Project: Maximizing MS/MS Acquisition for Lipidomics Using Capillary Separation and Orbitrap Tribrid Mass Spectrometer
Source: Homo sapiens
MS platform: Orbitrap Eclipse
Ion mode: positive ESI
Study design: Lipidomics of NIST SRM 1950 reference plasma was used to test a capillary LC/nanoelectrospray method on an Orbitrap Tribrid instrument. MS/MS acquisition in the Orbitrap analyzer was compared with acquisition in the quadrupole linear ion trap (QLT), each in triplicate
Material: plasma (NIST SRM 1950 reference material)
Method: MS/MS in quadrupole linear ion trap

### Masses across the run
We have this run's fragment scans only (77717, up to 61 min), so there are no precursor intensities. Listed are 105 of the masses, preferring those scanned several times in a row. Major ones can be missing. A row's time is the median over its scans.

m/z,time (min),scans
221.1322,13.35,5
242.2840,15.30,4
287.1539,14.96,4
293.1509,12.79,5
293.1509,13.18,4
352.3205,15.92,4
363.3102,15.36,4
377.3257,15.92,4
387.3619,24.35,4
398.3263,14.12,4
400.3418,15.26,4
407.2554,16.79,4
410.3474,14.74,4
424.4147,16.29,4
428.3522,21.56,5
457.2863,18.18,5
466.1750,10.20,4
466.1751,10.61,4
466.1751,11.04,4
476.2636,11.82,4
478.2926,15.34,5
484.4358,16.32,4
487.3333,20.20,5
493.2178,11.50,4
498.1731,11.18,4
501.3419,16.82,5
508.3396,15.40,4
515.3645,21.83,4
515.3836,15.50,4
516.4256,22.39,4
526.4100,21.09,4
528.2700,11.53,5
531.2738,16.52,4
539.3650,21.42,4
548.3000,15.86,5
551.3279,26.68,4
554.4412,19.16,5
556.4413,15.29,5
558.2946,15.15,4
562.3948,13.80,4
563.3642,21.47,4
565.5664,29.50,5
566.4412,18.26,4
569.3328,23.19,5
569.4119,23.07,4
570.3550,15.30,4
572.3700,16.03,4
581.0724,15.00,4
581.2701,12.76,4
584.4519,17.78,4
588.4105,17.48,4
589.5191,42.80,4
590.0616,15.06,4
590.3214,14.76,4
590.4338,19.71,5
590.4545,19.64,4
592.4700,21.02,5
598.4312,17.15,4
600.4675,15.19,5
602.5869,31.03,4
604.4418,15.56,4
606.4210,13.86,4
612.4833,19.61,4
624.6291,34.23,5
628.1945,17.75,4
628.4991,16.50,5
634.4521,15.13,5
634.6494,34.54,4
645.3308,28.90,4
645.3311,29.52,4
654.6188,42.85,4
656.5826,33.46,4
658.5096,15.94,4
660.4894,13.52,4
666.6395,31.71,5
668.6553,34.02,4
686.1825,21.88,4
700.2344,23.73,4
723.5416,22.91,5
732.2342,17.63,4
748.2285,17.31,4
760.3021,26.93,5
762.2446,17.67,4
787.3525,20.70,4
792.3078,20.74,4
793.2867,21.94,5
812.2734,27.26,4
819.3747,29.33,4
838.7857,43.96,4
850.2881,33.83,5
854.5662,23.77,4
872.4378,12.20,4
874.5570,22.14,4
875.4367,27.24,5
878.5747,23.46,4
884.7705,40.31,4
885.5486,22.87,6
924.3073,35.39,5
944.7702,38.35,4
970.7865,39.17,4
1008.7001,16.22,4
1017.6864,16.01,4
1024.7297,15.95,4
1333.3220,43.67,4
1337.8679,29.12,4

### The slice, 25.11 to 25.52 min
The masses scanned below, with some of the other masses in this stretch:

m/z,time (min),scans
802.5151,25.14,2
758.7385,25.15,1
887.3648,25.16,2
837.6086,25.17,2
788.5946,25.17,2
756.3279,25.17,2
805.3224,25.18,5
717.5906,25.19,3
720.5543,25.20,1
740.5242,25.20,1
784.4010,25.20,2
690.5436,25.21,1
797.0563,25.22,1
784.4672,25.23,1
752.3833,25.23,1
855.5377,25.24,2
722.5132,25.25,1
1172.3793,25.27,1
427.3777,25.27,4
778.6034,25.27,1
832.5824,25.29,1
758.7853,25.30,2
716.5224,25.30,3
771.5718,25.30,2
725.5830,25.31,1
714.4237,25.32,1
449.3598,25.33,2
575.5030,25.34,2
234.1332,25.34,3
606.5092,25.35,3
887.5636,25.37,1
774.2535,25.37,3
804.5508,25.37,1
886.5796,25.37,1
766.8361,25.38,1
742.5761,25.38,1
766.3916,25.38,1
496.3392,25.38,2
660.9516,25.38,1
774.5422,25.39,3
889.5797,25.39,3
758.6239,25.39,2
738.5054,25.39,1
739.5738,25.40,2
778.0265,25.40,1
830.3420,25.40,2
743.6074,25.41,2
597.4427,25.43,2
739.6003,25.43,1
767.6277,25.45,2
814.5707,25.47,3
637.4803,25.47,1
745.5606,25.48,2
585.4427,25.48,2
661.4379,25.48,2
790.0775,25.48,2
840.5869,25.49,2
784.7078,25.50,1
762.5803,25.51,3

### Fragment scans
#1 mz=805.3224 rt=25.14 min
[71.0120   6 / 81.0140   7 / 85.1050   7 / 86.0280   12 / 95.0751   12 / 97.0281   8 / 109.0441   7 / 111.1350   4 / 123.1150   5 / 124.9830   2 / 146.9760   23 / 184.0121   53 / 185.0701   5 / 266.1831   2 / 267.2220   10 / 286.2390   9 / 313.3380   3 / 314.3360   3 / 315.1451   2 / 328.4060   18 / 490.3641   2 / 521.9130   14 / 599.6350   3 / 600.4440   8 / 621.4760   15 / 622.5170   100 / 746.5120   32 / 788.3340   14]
Formula: undetermined. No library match.

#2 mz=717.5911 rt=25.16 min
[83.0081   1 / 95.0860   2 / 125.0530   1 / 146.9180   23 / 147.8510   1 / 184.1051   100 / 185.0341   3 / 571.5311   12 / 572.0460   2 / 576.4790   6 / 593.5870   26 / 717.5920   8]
Ion formula C40H82N2O6P+; adduct and structure open. A better scan would help confirm this. Some main peaks are unassigned, so the spectrum may be mixed.

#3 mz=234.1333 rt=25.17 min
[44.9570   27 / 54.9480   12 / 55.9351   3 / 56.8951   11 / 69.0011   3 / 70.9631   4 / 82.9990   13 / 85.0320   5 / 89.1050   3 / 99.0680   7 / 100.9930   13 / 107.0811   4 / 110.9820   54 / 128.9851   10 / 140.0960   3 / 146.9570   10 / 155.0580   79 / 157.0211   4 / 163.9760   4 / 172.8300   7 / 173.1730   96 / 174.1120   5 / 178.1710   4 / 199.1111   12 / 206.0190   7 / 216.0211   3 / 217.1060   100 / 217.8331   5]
Best ion formula, uncertain: C10H20NO5+.

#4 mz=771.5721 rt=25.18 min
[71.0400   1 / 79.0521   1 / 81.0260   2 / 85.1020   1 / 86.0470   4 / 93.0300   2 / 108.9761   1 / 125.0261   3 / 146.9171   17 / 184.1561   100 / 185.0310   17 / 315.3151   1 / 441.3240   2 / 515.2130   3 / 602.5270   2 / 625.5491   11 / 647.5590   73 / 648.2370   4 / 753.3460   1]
Best ion formula, uncertain: C43H81NO8P+. The selected precursor is its M+1 isotope peak.

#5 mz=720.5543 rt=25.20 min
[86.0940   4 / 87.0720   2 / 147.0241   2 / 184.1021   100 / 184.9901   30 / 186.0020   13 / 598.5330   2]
Ion formula C39H79NO8P+; adduct and structure open. A better scan would help confirm this.

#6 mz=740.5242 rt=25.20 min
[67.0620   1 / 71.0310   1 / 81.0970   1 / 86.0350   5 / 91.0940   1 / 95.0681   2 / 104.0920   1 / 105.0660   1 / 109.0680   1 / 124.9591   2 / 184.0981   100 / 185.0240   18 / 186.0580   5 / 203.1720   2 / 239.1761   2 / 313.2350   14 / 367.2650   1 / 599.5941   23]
Ion formula C41H75NO8P+; adduct and structure open. A better scan would help confirm this.

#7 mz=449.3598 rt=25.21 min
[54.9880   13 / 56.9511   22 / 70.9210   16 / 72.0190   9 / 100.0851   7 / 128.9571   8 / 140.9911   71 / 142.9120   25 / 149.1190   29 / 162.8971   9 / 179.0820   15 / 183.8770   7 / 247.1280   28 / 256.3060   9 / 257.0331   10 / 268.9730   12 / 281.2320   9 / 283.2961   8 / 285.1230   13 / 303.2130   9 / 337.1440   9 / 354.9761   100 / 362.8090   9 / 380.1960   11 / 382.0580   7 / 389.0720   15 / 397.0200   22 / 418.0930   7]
Best ion formula, uncertain: C26H50NaO4+. Another ion of the same compound would help confirm this. Some main peaks are unassigned, so the spectrum may be mixed.

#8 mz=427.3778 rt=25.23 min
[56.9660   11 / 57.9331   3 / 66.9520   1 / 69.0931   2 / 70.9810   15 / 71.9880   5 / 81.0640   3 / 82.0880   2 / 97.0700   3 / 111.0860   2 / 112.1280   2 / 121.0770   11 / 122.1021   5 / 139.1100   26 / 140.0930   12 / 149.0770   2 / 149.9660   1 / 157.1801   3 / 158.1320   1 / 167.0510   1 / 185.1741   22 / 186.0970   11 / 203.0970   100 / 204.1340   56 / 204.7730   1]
Ion formula C26H51O4+; adduct and structure open. A better scan would help confirm this. Some main peaks are unassigned, so the spectrum may be mixed.

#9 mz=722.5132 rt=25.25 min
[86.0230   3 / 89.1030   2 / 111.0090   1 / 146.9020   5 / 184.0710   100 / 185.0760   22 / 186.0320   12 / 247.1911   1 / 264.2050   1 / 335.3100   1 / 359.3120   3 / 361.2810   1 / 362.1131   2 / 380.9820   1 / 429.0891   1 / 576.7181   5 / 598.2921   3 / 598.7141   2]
Best ion formula, uncertain: C41H73NO7P+. Another ion of the same compound would help confirm this.

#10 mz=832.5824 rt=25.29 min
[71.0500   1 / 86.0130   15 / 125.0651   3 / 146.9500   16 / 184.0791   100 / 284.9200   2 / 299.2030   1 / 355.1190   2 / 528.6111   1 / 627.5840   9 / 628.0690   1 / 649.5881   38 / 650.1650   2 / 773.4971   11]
Ion formula C46H84NNaO8P+; adduct and structure open. A better scan would help confirm this.

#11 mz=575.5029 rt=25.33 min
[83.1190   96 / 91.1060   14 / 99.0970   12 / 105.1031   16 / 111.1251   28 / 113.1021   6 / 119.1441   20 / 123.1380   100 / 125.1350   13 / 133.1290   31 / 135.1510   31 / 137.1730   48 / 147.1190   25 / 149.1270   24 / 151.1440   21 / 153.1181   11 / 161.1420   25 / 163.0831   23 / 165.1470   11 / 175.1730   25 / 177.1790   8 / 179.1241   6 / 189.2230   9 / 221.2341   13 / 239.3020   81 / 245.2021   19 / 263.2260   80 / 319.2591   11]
Ion formula C37H67O4+; adduct and structure open. A better scan would help confirm this.

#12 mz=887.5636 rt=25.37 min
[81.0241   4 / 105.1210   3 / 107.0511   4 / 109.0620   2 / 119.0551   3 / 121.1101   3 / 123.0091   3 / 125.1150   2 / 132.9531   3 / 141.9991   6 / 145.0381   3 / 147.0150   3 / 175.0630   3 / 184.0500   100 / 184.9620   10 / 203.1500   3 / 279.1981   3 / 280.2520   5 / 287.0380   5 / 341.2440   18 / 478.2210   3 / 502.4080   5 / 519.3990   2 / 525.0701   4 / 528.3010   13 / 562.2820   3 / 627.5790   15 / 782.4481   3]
Best ion formula, uncertain: C47H84O13P+. Another ion of the same compound would help confirm this.

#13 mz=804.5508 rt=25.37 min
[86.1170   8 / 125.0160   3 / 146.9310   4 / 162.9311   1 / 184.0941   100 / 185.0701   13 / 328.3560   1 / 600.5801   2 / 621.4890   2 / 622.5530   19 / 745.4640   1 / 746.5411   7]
Best ion formula, uncertain: C44H80NNaO8P+.
Peaks: m/z 746.5411 C42H78NNaO6P+ (C2H2O2 lost); m/z 184.0941 C7H15NNaO3+

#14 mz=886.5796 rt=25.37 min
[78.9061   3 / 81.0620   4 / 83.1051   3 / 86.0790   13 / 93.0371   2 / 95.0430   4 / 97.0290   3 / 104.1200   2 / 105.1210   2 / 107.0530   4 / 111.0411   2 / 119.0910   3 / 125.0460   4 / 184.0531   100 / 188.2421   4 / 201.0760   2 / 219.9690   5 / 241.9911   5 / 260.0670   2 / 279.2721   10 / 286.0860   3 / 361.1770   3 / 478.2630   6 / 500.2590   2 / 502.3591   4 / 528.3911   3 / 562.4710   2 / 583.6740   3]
Best ion formula, uncertain: C47H85NO12P+. Another ion of the same compound would help confirm this.

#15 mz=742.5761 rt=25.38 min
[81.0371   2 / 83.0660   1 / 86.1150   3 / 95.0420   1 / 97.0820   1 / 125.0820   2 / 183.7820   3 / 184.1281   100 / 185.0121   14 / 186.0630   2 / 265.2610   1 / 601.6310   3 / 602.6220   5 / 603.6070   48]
Best ion formula, uncertain: C42H81NO7P+. A better scan would help confirm this. Some main peaks are unassigned, so the spectrum may be mixed.

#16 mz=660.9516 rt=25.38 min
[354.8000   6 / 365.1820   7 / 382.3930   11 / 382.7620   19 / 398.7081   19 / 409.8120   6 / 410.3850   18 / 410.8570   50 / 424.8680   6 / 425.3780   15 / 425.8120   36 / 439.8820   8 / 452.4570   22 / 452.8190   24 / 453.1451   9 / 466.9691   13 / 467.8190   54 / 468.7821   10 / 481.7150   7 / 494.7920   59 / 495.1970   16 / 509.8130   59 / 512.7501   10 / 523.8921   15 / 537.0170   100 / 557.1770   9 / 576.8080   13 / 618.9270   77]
Reads as inorganic or metal-containing ion.

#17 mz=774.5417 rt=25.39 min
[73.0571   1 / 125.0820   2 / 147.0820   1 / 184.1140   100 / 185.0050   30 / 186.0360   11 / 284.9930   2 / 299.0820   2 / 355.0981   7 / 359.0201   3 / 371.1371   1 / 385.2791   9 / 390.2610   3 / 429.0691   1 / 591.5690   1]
Best ion formula, uncertain: C45H77NO7P+. A better scan would help confirm this. Some main peaks are unassigned, so the spectrum may be mixed.

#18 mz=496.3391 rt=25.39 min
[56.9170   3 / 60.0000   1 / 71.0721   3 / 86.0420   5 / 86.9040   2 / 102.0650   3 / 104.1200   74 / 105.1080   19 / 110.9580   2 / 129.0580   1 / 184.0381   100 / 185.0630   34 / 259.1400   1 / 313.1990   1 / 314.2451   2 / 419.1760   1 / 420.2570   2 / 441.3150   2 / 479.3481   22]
Ion formula C24H51NO7P+; adduct and structure open. A better scan would help confirm this. Some main peaks are unassigned, so the spectrum may be mixed.

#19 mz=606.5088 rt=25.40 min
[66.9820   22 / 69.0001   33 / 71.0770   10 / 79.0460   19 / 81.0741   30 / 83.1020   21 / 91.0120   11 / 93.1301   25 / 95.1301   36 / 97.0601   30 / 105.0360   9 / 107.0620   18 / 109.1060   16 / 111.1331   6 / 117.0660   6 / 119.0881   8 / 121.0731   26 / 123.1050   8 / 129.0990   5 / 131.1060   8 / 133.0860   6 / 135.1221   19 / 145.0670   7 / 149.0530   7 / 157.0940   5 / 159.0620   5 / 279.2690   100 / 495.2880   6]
Best ion formula, uncertain: C37H68NO5+. Some main peaks are unassigned, so the spectrum may be mixed.

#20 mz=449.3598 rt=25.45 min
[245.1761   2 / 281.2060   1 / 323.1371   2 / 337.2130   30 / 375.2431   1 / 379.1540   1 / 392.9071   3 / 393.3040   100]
Ion formula C26H50NaO4+; adduct and structure open. Another ion of the same compound would help confirm this.

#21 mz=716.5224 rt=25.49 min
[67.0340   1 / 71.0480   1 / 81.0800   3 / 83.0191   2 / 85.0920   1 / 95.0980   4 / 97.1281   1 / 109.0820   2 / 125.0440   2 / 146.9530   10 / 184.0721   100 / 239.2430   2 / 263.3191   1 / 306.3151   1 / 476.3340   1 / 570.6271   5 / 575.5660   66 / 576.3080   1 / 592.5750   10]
Ion formula C39H75NO8P+; adduct and structure open.
Peaks: m/z 184.0721 C5H15NO4P+

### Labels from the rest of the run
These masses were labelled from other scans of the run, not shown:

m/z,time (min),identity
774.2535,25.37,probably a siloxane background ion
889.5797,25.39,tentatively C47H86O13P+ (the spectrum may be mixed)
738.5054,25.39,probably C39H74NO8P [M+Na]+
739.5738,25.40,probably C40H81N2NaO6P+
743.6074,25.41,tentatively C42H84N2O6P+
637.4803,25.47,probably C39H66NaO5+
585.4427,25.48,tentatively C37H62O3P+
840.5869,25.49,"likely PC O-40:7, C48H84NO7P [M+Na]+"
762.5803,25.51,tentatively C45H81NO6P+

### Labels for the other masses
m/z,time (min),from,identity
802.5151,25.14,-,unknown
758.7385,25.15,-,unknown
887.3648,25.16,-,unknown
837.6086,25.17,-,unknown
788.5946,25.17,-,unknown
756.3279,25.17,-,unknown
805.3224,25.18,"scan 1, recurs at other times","unknown (perhaps background, or a peak's tail)"
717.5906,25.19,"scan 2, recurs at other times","probably C40H82N2O6P+ (the spectrum may be mixed) (perhaps background, or a peak's tail)"
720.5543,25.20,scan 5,probably C39H79NO8P+
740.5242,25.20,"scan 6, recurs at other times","probably C41H75NO8P+ (perhaps background, or a peak's tail)"
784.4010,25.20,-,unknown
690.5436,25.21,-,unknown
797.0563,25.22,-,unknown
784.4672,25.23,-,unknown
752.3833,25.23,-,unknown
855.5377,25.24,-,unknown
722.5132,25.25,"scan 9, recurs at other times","tentatively C41H73NO7P+ (perhaps background, or a peak's tail)"
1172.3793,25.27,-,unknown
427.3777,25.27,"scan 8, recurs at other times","probably C26H51O4+ (the spectrum may be mixed) (perhaps background, or a peak's tail)"
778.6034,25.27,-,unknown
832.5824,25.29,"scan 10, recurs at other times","probably C46H84NNaO8P+ (perhaps background, or a peak's tail)"
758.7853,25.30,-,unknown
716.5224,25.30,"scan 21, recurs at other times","C39H75NO8P+ (perhaps background, or a peak's tail)"
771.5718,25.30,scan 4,perhaps an isotope peak of C43H81NO8P+
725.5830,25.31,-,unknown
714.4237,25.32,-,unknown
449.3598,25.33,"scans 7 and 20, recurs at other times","tentatively C26H50NaO4+ (the spectrum may be mixed) (perhaps background, or a peak's tail)"
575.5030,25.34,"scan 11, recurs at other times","probably C37H67O4+ (perhaps background, or a peak's tail)"
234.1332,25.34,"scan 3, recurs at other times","tentatively C10H20NO5+ (perhaps background, or a peak's tail)"
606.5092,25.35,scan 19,tentatively C37H68NO5+ (the spectrum may be mixed)
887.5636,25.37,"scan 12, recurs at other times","tentatively C47H84O13P+ (perhaps background, or a peak's tail)"
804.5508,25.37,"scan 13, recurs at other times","tentatively C44H80NNaO8P+ (perhaps background, or a peak's tail)"
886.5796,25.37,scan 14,tentatively C47H85NO12P+
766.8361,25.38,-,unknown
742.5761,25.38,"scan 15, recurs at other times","tentatively C42H81NO7P+ (the spectrum may be mixed) (perhaps background, or a peak's tail)"
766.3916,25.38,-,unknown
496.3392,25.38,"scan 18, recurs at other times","probably C24H51NO7P+ (the spectrum may be mixed) (perhaps background, or a peak's tail)"
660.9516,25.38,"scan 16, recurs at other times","probably an inorganic or metal-containing ion (perhaps background, or a peak's tail)"
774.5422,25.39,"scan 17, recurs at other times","tentatively C45H77NO7P+ (the spectrum may be mixed) (perhaps background, or a peak's tail)"
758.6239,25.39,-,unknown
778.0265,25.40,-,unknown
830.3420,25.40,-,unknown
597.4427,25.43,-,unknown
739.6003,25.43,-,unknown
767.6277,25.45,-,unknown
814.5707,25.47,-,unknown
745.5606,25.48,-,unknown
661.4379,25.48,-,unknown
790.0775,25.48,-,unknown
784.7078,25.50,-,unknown